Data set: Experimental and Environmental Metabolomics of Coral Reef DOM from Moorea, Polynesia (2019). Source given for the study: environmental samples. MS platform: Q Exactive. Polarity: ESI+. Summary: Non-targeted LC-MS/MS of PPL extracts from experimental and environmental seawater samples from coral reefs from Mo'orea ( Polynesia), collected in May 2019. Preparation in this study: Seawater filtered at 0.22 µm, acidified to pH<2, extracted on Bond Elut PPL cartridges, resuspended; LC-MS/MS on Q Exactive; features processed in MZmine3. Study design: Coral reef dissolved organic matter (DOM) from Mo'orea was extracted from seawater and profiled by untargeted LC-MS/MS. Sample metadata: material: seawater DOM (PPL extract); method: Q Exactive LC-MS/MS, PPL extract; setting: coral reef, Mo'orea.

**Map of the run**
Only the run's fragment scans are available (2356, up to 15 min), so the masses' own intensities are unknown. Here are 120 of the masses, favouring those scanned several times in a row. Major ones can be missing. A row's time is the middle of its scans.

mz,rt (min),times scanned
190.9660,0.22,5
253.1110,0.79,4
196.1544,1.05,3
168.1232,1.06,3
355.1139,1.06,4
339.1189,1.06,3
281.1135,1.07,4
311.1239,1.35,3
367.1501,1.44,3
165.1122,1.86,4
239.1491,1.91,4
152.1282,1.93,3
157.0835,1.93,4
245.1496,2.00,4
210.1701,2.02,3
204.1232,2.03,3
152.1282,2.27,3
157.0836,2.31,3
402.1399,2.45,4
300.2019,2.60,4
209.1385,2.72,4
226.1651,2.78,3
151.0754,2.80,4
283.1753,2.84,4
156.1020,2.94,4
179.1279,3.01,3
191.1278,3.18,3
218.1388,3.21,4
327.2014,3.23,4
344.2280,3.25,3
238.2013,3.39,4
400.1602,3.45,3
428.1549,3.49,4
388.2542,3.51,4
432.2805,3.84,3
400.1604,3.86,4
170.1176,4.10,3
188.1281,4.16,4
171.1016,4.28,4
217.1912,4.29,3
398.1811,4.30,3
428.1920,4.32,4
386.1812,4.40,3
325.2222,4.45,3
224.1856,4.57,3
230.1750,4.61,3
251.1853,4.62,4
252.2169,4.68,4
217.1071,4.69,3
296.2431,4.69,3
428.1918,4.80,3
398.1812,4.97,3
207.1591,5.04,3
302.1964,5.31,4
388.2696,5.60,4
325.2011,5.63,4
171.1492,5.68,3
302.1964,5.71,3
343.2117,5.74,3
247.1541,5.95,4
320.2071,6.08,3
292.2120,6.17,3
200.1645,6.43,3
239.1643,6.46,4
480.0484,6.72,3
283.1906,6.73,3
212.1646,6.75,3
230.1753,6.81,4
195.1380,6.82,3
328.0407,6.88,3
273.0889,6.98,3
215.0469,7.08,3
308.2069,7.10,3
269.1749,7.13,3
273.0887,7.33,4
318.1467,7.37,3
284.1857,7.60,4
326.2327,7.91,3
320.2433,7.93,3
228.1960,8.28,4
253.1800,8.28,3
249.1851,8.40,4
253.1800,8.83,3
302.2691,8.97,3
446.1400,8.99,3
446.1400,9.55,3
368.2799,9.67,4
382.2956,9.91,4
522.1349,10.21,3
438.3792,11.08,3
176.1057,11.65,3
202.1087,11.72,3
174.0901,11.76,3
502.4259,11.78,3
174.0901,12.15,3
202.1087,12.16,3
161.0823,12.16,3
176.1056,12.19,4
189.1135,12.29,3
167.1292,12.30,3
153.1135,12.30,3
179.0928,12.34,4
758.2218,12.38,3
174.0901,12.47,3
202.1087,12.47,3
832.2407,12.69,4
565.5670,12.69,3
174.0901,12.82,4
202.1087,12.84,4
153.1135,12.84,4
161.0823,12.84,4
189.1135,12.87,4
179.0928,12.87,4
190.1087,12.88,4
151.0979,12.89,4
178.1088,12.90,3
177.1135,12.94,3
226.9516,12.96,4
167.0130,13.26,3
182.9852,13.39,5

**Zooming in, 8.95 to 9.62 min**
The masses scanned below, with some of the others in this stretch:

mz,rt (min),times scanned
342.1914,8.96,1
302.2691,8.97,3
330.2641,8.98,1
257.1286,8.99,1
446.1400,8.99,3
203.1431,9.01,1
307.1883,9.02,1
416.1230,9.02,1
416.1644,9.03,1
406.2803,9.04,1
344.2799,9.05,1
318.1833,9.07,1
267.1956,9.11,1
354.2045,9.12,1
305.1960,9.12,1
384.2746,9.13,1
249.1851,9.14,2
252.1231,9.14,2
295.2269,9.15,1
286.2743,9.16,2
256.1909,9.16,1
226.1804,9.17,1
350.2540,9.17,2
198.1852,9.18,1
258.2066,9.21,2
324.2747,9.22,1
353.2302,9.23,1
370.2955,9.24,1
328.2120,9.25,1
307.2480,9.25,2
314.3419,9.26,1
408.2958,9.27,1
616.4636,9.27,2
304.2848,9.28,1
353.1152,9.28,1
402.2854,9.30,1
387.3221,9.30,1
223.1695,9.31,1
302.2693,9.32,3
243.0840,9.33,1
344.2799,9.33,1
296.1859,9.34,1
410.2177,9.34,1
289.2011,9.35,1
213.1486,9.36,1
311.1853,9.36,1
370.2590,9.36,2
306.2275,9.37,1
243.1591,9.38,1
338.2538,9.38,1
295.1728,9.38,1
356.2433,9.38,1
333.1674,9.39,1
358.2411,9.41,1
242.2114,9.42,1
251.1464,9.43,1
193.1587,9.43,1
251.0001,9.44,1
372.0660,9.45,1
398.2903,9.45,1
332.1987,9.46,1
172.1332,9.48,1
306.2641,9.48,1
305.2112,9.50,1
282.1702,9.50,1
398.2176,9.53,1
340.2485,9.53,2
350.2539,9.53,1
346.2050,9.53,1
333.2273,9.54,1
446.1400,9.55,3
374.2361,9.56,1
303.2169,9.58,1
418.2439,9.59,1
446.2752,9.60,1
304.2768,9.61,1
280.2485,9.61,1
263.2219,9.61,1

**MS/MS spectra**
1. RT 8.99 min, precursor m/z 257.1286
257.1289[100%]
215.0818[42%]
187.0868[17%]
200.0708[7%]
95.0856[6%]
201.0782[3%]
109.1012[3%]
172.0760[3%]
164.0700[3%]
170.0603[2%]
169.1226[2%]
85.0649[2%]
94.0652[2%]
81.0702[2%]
Tentative: IPPD-Q (C15H16N2O2, [M+H]+), CC(C)NC1=CC(=O)C(Nc2ccccc2)=CC1=O, or a close isomer.
Assigned peaks:
  94.0652 C6H8N+
  164.0700 C9H10NO2+ loss of C6H7N
  170.0603 C11H8NO+ loss of C4H9NO
  172.0760 C11H10NO+ loss of C4H7NO
  187.0868 C11H11N2O+ loss of C4H6O
  200.0708 C12H10NO2+ loss of C3H7N
  215.0818 C12H11N2O2+ loss of C3H6
  257.1289 C15H17N2O2+ (precursor)

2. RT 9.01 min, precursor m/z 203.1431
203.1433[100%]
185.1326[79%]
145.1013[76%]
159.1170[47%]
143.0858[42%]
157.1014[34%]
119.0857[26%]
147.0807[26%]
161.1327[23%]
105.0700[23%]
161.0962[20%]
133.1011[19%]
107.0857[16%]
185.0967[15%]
Ion formula C14H19O+; adduct and structure open.
Assigned peaks:
  105.0700 C8H9+ loss of C6H10O
  107.0857 C8H11+ loss of C6H8O
  119.0857 C9H11+ loss of C5H8O
  133.1011 C10H13+ loss of C4H6O
  143.0858 C11H11+ loss of C3H8O
  145.1013 C11H13+ loss of C3H6O
  147.0807 C10H11O+ loss of C4H8
  157.1014 C12H13+ loss of C2H6O
  159.1170 C12H15+ loss of C2H4O
  161.0962 C11H13O+ loss of C3H6
  161.1327 C12H17+ loss of C2H2O
  185.1326 C14H17+ loss of H2O
  203.1433 C14H19O+ (precursor)

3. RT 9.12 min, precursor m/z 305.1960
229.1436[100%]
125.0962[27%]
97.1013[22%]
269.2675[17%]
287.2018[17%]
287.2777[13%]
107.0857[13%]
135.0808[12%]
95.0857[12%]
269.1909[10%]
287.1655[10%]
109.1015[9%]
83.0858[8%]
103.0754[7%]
Tentatively bis(2-methoxyethyl) nonanedioate, COCCOC(=O)CCCCCCCC(=O)OCCOC or a related isomer (C15H28O6, [M+H]+).
Chance of each structure for C15H28O6 [M+H]+:
  bis(2-methoxyethyl) nonanedioate, COCCOC(=O)CCCCCCCC(=O)OCCOC, p=27%
  COCCOCCOC(=O)CCCCCCCCC(=O)O (in silico), p=4%
  not listed, p=69%
Assigned peaks:
  83.0858 C6H11+
  95.0857 C7H11+
  97.1013 C7H13+
  103.0754 C5H11O2+
  107.0857 C8H11+
  109.1015 C8H13+
  125.0962 C8H13O+
  135.0808 C9H11O+
  229.1436 C12H21O4+ loss of C3H8O2

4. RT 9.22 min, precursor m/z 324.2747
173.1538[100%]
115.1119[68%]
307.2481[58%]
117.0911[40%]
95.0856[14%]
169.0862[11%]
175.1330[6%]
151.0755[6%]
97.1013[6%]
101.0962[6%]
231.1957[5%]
C16H38NO5+; most likely C16H34O5 as [M+NH4]+. No structure assigned. Class: Organooxygen compounds.
Chance of each structure for C16H34O5 [M+NH4]+:
  CCCCOCC(C)OCC(C)OCC(C)OCC(C)O, p=45%
  3-[3-[3-(3-butoxypropoxy)propoxy]propoxy]propan-1-ol, CCCCOCCCOCCCOCCCOCCCO, p=16%
  2-[2-[2-(2-butoxypropoxy)propoxy]propoxy]propan-1-ol, CCCCOC(C)COC(C)COC(C)COC(C)CO, p=4%
  not listed, p=35%
Assigned peaks:
  95.0856 C7H11+
  97.1013 C7H13+
  101.0962 C6H13O+
  115.1119 C7H15O+
  117.0911 C6H13O2+
  173.1538 C10H21O2+
  175.1330 C9H19O3+
  231.1957 C13H27O3+
  307.2481 C16H35O5+ loss of NH3

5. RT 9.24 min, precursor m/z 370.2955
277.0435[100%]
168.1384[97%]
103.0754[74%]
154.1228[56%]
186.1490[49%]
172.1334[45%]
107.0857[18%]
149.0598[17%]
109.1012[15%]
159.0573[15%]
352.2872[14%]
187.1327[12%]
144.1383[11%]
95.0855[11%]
Ion formula probably C21H40NO4+.
Assigned peaks:
  95.0855 C7H11+
  103.0754 C5H11O2+
  107.0857 C8H11+
  109.1012 C8H13+
  144.1383 C8H18NO+
  149.0598 C9H9O2+
  154.1228 C9H16NO+
  168.1384 C10H18NO+
  172.1334 C9H18NO2+
  186.1490 C10H20NO2+
  187.1327 C10H19O3+

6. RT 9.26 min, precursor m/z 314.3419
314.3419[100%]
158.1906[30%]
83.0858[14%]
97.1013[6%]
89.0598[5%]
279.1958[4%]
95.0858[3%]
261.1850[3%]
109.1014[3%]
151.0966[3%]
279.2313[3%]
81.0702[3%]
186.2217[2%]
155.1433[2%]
Ion formula C20H44NO+; adduct and structure open.
Assigned peaks:
  81.0702 C6H9+
  83.0858 C6H11+
  95.0858 C7H11+
  97.1013 C7H13+
  109.1014 C8H13+
  155.1433 C10H19O+
  158.1906 C10H24N+
  186.2217 C12H28N+
  314.3419 C20H44NO+ (precursor)

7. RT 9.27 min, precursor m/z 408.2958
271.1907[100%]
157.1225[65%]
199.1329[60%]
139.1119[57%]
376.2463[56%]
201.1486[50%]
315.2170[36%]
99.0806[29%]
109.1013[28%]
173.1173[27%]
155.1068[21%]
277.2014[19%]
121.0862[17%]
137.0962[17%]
C20H42NO7+; most likely C20H38O7 as [M+NH4]+. No structure assigned. This scan alone may not settle the call.
Assigned peaks:
  99.0806 C6H11O+
  109.1013 C8H13+
  121.0862 C5H13O3+
  137.0962 C9H13O+
  139.1119 C9H15O+
  155.1068 C9H15O2+
  157.1225 C9H17O2+
  173.1173 C9H17O3+
  199.1329 C11H19O3+
  201.1486 C11H21O3+
  277.2014 C14H29O5+
  315.2170 C17H31O5+

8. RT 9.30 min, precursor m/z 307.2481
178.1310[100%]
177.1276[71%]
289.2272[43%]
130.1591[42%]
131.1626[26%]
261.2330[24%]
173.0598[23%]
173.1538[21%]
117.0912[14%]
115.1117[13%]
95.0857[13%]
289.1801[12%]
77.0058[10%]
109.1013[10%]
Comes out with scan 4, and the two masses fit one molecule, C16H34O5, as [M+NH4]+ there and [M+H]+ here. That would make the ion C16H35O5+.

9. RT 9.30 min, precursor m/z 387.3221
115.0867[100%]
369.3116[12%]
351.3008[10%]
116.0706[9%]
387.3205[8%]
Tentatively 3-hydroxyhexadecanoyl ornithine, CCCCCCCCCCCCCC(O)CC(=O)NC(CCCN)C(=O)O or a related isomer (C21H42N2O4, [M+H]+). Class: Carboxylic acids and derivatives.
Assigned peaks:
  115.0867 C5H11N2O+
  116.0706 C5H10NO2+
  351.3008 C21H39N2O2+ loss of 2 H2O
  369.3116 C21H41N2O3+ loss of H2O
  387.3205 C21H43N2O4+ (precursor)

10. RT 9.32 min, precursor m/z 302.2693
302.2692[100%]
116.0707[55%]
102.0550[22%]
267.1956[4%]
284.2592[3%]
[M+H]+ of C17H35NO3; probably CCCCCCCCCCCCCNC(C(=O)O)C(C)O or a near isomer.
Assigned peaks:
  102.0550 C4H8NO2+
  116.0707 C5H10NO2+
  284.2592 C17H34NO2+ loss of H2O
  302.2692 C17H36NO3+ (precursor)

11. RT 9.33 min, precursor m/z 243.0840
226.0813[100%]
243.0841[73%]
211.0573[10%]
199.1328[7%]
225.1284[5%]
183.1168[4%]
C15H15OS+; most likely C15H14OS as [M+H]+. No structure assigned.
Chance of each structure for C15H14OS [M+H]+:
  9,9-dimethylthioxanthene 10-oxide, CC1(C)c2ccccc2S(=O)c2ccccc21, p=10%
  2,7-dimethyl-9H-thioxanthene 10-oxide, Cc1ccc2c(c1)Cc1cc(C)ccc1S2=O, p=7%
  2-ethyl-8-methyldibenzothiophene 5-oxide, CCc1ccc2c(c1)-c1cc(C)ccc1S2=O, p=4%
  1,2-dimethyl-9H-thioxanthene 10-oxide, Cc1ccc2c(c1C)Cc1ccccc1S2=O, p=4%
  not listed, p=75%
Assigned peaks:
  183.1168 C14H15+ loss of COS
  211.0573 C14H11S+ loss of CH4O
  226.0813 C15H14S+•
  243.0841 C15H15OS+ (precursor)

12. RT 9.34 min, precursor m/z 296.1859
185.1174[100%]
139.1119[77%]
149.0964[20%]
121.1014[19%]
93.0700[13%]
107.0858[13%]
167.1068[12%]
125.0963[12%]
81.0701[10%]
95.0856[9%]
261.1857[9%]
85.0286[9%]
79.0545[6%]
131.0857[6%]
C16H26NO4+; most likely C16H22O4 as [M+NH4]+. No structure assigned.
Chance of each structure for C16H22O4 [M+NH4]+:
  10-oxo-10-phenoxydecanoic acid, O=C(O)CCCCCCCCC(=O)Oc1ccccc1, p=33%
  not listed, p=67%
Assigned peaks:
  79.0545 C6H7+
  81.0701 C6H9+
  85.0286 C4H5O2+
  93.0700 C7H9+
  95.0856 C7H11+
  107.0858 C8H11+
  121.1014 C9H13+
  125.0963 C8H13O+
  131.0857 C10H11+
  139.1119 C9H15O+
  149.0964 C10H13O+
  167.1068 C10H15O2+
  185.1174 C10H17O3+

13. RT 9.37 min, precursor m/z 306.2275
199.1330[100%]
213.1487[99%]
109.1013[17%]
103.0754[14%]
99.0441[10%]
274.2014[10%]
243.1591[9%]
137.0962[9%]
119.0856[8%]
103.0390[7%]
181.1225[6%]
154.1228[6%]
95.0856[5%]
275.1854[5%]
Ion formula C15H32NO5+; adduct and structure open. This ion alone may not settle the call.
Assigned peaks:
  95.0856 C7H11+
  99.0441 C5H7O2+
  103.0390 C4H7O3+
  103.0754 C5H11O2+
  109.1013 C8H13+
  119.0856 C9H11+
  137.0962 C9H13O+
  154.1228 C9H16NO+
  213.1487 C12H21O3+
  243.1591 C13H23O4+
  274.2014 C14H28NO4+ loss of CH4O
  275.1854 C14H27O5+ loss of CH5N

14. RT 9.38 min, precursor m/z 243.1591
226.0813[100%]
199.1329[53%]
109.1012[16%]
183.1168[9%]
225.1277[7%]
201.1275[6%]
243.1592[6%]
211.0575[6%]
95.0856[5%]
Ion formula probably C13H23O4+.

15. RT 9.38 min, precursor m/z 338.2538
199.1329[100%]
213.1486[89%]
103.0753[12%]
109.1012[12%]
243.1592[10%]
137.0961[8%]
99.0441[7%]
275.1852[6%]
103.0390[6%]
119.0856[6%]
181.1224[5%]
C16H36NO6+; most likely C16H32O6 as [M+NH4]+. No structure assigned. Some main peaks are unassigned, so the spectrum may be mixed.

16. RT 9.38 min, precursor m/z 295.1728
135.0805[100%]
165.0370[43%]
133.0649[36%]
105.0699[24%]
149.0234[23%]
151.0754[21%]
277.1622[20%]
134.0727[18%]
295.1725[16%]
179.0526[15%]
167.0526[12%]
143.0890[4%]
Ion formula probably C17H27O2S+.
Assigned peaks:
  105.0699 C8H9+
  133.0649 C9H9O+
  134.0727 C9H10O+•
  135.0805 C9H11O+
  143.0890 C8H15S+
  151.0754 C9H11O2+
  165.0370 C9H9OS+
  167.0526 C9H11OS+
  179.0526 C10H11OS+
  277.1622 C17H25OS+ loss of H2O
  295.1725 C17H27O2S+ (precursor)

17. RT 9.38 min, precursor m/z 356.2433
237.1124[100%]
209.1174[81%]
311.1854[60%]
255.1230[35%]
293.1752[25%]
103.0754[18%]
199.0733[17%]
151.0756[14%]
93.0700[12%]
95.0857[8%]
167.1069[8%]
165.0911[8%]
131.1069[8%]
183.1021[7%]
C19H34NO5+; most likely C19H30O5 as [M+NH4]+. No structure assigned.
Assigned peaks:
  93.0700 C7H9+
  95.0857 C7H11+
  103.0754 C5H11O2+
  131.1069 C7H15O2+
  151.0756 C9H11O2+
  165.0911 C10H13O2+
  167.1069 C10H15O2+
  183.1021 C10H15O3+
  209.1174 C12H17O3+
  255.1230 C13H19O5+
  293.1752 C17H25O4+
  311.1854 C17H27O5+ loss of C2H7N

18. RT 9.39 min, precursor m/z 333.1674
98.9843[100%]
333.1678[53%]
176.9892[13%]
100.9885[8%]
C17H26NaO5+; most likely C17H26O5 as [M+Na]+. No structure assigned. This ion alone may not settle the call.

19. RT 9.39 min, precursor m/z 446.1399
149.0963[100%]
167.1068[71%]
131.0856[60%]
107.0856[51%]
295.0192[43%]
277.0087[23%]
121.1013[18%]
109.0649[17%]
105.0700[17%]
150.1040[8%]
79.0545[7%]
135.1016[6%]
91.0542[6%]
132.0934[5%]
Fragments with one fitting formula: 167.1068 C10H15O2+, 149.0963 C10H13O+, 135.1016 C6H15O3+, 131.0856 C10H11+, 121.1013 C9H13+, 109.0649 C7H9O+, 107.0856 C8H11+, 105.0700 C8H9+, 91.0542 C7H7+, 79.0545 C6H7+. No formula scored well. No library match.

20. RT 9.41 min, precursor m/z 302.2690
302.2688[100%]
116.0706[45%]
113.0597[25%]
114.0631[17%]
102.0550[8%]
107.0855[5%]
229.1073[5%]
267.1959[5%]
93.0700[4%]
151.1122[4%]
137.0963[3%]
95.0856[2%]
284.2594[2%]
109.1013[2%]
[M+H]+ of C17H35NO3; probably CCCCCCCCCCCCCNC(C(=O)O)C(C)O or a near isomer.
Assigned peaks:
  93.0700 C7H9+
  95.0856 C7H11+
  102.0550 C4H8NO2+
  107.0855 C8H11+
  109.1013 C8H13+
  113.0597 C6H9O2+
  116.0706 C5H10NO2+
  137.0963 C9H13O+
  151.1122 C10H15O+
  284.2594 C17H34NO2+ loss of H2O
  302.2688 C17H36NO3+ (precursor)

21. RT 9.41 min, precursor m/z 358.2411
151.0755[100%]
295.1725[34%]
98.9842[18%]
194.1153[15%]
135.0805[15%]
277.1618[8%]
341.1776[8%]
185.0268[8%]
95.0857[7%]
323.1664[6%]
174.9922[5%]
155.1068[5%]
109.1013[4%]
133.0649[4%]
Ion formula probably C19H36NO3S+.
Assigned peaks:
  95.0857 C7H11+
  109.1013 C8H13+
  133.0649 C9H9O+
  135.0805 C9H11O+
  151.0755 C9H11O2+
  155.1068 C9H15O2+
  185.0268 C8H9O3S+
  277.1618 C17H25OS+
  295.1725 C17H27O2S+

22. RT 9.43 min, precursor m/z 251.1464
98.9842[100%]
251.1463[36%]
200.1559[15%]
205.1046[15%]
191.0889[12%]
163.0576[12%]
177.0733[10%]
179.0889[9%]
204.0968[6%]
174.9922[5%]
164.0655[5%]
Ion formula probably C15H23OS+. This scan alone may not settle the call. Some main peaks are unassigned, so the spectrum may be mixed.

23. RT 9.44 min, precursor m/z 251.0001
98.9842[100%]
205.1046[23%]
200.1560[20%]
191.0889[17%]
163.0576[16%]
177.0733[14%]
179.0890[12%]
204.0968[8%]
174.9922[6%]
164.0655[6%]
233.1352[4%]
Tentatively Bis-(1-chloro-2-propyl) phosphate, CC(CCl)OP(=O)(O)OC(C)CCl (C6H13Cl2O4P, [M+H]+).

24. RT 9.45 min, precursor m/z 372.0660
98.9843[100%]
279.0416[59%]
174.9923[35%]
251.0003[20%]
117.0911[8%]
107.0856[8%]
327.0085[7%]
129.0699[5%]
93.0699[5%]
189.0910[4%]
Ion formula probably C11H26Cl3NO4P+.
Assigned peaks:
  93.0699 C7H9+
  107.0856 C8H11+
  327.0085 C9H19Cl3O4P+ loss of C2H7N

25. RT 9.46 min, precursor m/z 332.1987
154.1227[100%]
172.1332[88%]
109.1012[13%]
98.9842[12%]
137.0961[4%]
Ion formula probably C18H31KNO2+. This ion alone may not settle the call.
Assigned peaks:
  98.9842 C2H4KO2+
  109.1012 C8H13+
  137.0961 C9H13O+
  154.1227 C9H16NO+
  172.1332 C9H18NO2+

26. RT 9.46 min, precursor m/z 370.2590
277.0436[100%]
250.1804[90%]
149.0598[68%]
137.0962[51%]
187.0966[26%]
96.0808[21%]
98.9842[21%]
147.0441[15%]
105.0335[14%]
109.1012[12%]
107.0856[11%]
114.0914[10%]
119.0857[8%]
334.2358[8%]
Ion formula probably C20H36NO5+.
Assigned peaks:
  96.0808 C6H10N+
  105.0335 C7H5O+
  107.0856 C8H11+
  109.1012 C8H13+
  114.0914 C6H12NO+
  119.0857 C9H11+
  137.0962 C9H13O+
  147.0441 C9H7O2+
  149.0598 C9H9O2+
  187.0966 C9H15O4+
  250.1804 C15H24NO2+

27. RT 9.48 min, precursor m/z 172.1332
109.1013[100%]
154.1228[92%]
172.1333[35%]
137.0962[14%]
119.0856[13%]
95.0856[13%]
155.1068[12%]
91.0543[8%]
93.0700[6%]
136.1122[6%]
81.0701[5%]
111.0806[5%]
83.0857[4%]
Ion formula C9H18NO2+; adduct and structure open. May be an in-source fragment.
Assigned peaks:
  81.0701 C6H9+ loss of C3H9NO2
  83.0857 C6H11+ loss of C3H7NO2
  91.0543 C7H7+
  93.0700 C7H9+
  95.0856 C7H11+ loss of C2H7NO2
  109.1013 C8H13+ loss of CH5NO2
  111.0806 C7H11O+ loss of C2H7NO
  119.0856 C9H11+ loss of 2 H2O + NH3
  136.1122 C9H14N+ loss of 2 H2O
  137.0962 C9H13O+ loss of H2O + NH3
  154.1228 C9H16NO+ loss of H2O
  155.1068 C9H15O2+ loss of NH3
  172.1333 C9H18NO2+ (precursor)

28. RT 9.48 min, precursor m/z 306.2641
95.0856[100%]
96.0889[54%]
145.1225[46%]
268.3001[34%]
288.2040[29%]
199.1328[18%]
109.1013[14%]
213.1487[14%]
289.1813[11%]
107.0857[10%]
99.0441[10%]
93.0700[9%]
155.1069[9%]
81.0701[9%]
Ion formula probably C16H36NO4+. This scan alone may not settle the call.
Assigned peaks:
  81.0701 C6H9+
  93.0700 C7H9+
  95.0856 C7H11+
  99.0441 C5H7O2+
  107.0857 C8H11+
  109.1013 C8H13+
  145.1225 C8H17O2+
  155.1069 C9H15O2+

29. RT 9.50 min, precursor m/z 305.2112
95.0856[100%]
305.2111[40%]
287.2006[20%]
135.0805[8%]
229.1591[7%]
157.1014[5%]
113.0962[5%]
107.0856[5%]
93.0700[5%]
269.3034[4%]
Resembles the [M+H]+ spectrum of Isopetasol (CC(C)=C1CC2(C)C(=CC1=O)CCC(O)C2C, m/z 235.1693); the precursor differs by +C4H6O. (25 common, 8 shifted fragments) So [M+H]+ of C19H28O3. The link is tentative.
Assigned peaks:
  93.0700 C7H9+
  95.0856 C7H11+
  107.0856 C8H11+
  113.0962 C7H13O+
  135.0805 C9H11O+
  157.1014 C12H13+
  229.1591 C16H21O+ loss of C3H8O2
  287.2006 C19H27O2+ loss of H2O
  305.2111 C19H29O3+ (precursor)

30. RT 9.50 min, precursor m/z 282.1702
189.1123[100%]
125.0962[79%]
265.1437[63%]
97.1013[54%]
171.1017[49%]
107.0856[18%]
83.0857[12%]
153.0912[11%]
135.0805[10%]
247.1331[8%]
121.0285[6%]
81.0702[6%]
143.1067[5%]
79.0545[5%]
C15H24NO4+; most likely C15H20O4 as [M+NH4]+. No structure assigned.
Assigned peaks:
  79.0545 C6H7+
  81.0702 C6H9+
  83.0857 C6H11+
  97.1013 C7H13+
  107.0856 C8H11+
  121.0285 C7H5O2+
  125.0962 C8H13O+
  135.0805 C9H11O+
  143.1067 C8H15O2+
  153.0912 C9H13O2+
  171.1017 C9H15O3+
  189.1123 C9H17O4+ loss of C6H7N
  247.1331 C15H19O3+ loss of H2O + NH3
  265.1437 C15H21O4+ loss of NH3

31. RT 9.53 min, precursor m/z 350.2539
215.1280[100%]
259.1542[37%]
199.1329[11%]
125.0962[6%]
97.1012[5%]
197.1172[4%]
Ion formula C17H36NO6+; adduct and structure open. Some main peaks are unassigned, so the spectrum may be mixed.

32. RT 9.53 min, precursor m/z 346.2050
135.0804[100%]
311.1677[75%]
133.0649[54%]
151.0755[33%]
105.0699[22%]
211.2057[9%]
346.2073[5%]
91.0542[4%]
C17H32NO4S+; most likely C17H28O4S as [M+NH4]+. No structure assigned.
Assigned peaks:
  91.0542 C7H7+
  105.0699 C8H9+
  133.0649 C9H9O+
  135.0804 C9H11O+
  151.0755 C9H11O2+
  211.2057 C14H27O+
  311.1677 C17H27O3S+ loss of H2O + NH3
  346.2073 C17H32NO4S+ (precursor)

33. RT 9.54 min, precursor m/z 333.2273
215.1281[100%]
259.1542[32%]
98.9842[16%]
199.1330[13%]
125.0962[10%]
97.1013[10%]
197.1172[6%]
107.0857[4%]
C17H33O6+; most likely C17H32O6 as [M+H]+. No structure assigned.
Assigned peaks:
  97.1013 C7H13+
  107.0857 C8H11+
  125.0962 C8H13O+
  199.1330 C11H19O3+
  215.1281 C11H19O4+
  259.1542 C13H23O5+ loss of C4H10O

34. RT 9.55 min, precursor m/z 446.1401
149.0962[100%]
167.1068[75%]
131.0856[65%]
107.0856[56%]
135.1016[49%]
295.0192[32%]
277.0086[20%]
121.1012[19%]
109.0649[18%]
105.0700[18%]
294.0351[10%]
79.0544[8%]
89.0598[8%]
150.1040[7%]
Fragments with one fitting formula: 167.1068 C10H15O2+, 149.0962 C10H13O+, 135.1016 C6H15O3+, 131.0856 C10H11+, 121.1012 C9H13+, 109.0649 C7H9O+, 107.0856 C8H11+, 105.0700 C8H9+, 89.0598 C4H9O2+, 79.0544 C6H7+. No formula scored well. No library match.

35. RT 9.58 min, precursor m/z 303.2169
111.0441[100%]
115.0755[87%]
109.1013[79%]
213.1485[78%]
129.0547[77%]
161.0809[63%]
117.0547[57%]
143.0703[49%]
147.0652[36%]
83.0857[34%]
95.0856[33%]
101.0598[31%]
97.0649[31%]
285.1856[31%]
C16H31O5+; most likely C16H30O5 as [M+H]+. No structure assigned.
Assigned peaks:
  83.0857 C6H11+
  95.0856 C7H11+
  97.0649 C6H9O+
  101.0598 C5H9O2+
  109.1013 C8H13+
  111.0441 C6H7O2+
  115.0755 C6H11O2+
  117.0547 C5H9O3+
  129.0547 C6H9O3+
  143.0703 C7H11O3+
  147.0652 C6H11O4+
  161.0809 C7H13O4+
  213.1485 C12H21O3+ loss of C4H10O2

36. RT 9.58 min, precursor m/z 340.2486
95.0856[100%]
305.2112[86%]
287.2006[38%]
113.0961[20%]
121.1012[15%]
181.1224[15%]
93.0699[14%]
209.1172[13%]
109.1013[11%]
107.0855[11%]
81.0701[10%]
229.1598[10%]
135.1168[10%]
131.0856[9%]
Ion formula C19H34NO4+; adduct and structure open.
Assigned peaks:
  81.0701 C6H9+
  93.0699 C7H9+
  95.0856 C7H11+
  107.0855 C8H11+
  109.1013 C8H13+
  113.0961 C7H13O+
  121.1012 C9H13+
  131.0856 C10H11+
  135.1168 C10H15+
  181.1224 C11H17O2+
  209.1172 C12H17O3+
  229.1598 C16H21O+
  287.2006 C19H27O2+ loss of 2 H2O + NH3
  305.2112 C19H29O3+ loss of H2O + NH3

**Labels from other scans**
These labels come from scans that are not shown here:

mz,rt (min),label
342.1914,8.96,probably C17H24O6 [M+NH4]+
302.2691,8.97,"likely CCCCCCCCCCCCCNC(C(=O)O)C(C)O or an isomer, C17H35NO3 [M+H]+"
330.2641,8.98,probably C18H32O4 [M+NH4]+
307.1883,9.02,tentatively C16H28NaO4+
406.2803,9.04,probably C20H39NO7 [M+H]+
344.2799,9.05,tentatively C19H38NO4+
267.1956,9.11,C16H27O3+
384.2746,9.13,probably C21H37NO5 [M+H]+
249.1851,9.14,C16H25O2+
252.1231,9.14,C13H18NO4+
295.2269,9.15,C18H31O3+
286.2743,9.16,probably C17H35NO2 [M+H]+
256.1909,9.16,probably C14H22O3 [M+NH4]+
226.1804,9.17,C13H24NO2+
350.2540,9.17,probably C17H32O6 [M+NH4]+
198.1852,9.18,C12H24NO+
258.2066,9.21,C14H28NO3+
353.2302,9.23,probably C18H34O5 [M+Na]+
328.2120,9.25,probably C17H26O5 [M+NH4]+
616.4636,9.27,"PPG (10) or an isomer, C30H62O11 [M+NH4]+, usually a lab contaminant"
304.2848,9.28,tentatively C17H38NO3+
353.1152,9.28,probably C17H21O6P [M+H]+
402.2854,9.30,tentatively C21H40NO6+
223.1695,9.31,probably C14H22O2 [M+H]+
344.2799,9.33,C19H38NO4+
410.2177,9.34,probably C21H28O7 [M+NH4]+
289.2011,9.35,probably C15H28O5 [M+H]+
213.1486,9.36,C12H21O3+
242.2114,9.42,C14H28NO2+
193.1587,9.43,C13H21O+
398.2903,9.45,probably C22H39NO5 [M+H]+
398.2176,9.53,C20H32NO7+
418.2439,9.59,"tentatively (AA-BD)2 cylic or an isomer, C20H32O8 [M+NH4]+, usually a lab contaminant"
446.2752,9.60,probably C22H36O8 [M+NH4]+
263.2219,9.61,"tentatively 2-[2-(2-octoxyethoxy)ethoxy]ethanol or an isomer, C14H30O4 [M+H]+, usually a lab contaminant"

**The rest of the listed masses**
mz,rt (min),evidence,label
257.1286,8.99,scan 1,"tentatively IPPD-Q or an isomer, C15H16N2O2 [M+H]+, usually a lab contaminant"
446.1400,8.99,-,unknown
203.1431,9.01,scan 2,C14H19O+
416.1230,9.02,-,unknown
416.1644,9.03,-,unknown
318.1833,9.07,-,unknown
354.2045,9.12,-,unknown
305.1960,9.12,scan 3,"tentatively bis(2-methoxyethyl) nonanedioate or an isomer, C15H28O6 [M+H]+"
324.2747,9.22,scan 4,probably C16H34O5 [M+NH4]+
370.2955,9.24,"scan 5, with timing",probably [M+H-NH3]+ of the molecule that gives 387.3221 (tentatively 3-hydroxyhexadecanoyl ornithine or an isomer)
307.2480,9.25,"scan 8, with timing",probably [M+H]+ of the molecule that gives 324.2747 (C16H34O5)
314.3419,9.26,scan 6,C20H44NO+
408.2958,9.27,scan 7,probably C20H38O7 [M+NH4]+
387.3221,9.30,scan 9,"tentatively 3-hydroxyhexadecanoyl ornithine or an isomer, C21H42N2O4 [M+H]+"
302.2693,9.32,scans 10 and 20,"likely CCCCCCCCCCCCCNC(C(=O)O)C(C)O or an isomer, C17H35NO3 [M+H]+"
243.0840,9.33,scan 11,probably C15H14OS [M+H]+
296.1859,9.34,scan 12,probably C16H22O4 [M+NH4]+
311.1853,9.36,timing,probably [M+H]+ of the molecule that gives 333.1674 (C17H26O5)
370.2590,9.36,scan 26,tentatively C20H36NO5+
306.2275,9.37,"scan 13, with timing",probably [M+NH4]+ of the molecule that gives 289.2011 (C15H28O5)
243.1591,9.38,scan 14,tentatively C13H23O4+
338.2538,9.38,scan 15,probably C16H32O6 [M+NH4]+ (the spectrum may be mixed)
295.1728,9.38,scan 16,tentatively C17H27O2S+
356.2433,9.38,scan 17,probably C19H30O5 [M+NH4]+
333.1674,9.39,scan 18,probably C17H26O5 [M+Na]+
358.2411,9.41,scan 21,tentatively C19H36NO3S+
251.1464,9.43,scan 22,tentatively C15H23OS+ (the spectrum may be mixed)
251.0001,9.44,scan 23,"tentatively Bis-(1-chloro-2-propyl) phosphate, C6H13Cl2O4P [M+H]+, usually a lab contaminant"
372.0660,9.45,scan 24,tentatively C11H26Cl3NO4P+
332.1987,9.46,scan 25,tentatively C18H31KNO2+
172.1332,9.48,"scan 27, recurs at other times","C9H18NO2+ (perhaps background, or a peak's tail)"
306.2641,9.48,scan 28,tentatively C16H36NO4+
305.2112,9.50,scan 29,probably C19H28O3 [M+H]+
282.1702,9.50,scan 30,probably C15H20O4 [M+NH4]+
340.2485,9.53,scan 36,C19H34NO4+
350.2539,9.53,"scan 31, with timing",probably [M+NH4]+ of the molecule that gives 333.2273 (C17H32O6)
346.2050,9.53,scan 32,probably C17H28O4S [M+NH4]+
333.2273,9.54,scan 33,probably C17H32O6 [M+H]+
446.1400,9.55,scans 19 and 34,unknown
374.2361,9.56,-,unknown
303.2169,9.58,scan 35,probably C16H30O5 [M+H]+
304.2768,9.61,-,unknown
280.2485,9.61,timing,"probably [M+NH4]+ of the molecule that gives 263.2219 (tentatively 2-[2-(2-octoxyethoxy)ethoxy]ethanol or an isomer), usually a lab contaminant"

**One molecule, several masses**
- At 9.22 min, 2 masses probably come from one molecule, C16H34O5: 324.2747 [M+NH4]+ and 307.2480 [M+H]+.
- At 9.30 min, 2 masses probably come from one molecule, tentatively 3-hydroxyhexadecanoyl ornithine or an isomer (C21H42N2O4): 387.3221 [M+H]+ and 370.2955 [M+H-NH3]+.
- At 9.35 min, 2 masses probably come from one molecule, C15H28O5: 289.2011 [M+H]+ and 306.2275 [M+NH4]+.
- At 9.39 min, 2 masses probably come from one molecule, C17H26O5: 333.1674 [M+Na]+ and 311.1853 [M+H]+.
- At 9.54 min, 2 masses probably come from one molecule, C17H32O6: 333.2273 [M+H]+ and 350.2539 [M+NH4]+.
- At 9.61 min, 2 masses probably come from one molecule, tentatively 2-[2-(2-octoxyethoxy)ethoxy]ethanol or an isomer (C14H30O4), usually a lab contaminant: 263.2219 [M+H]+ and 280.2485 [M+NH4]+.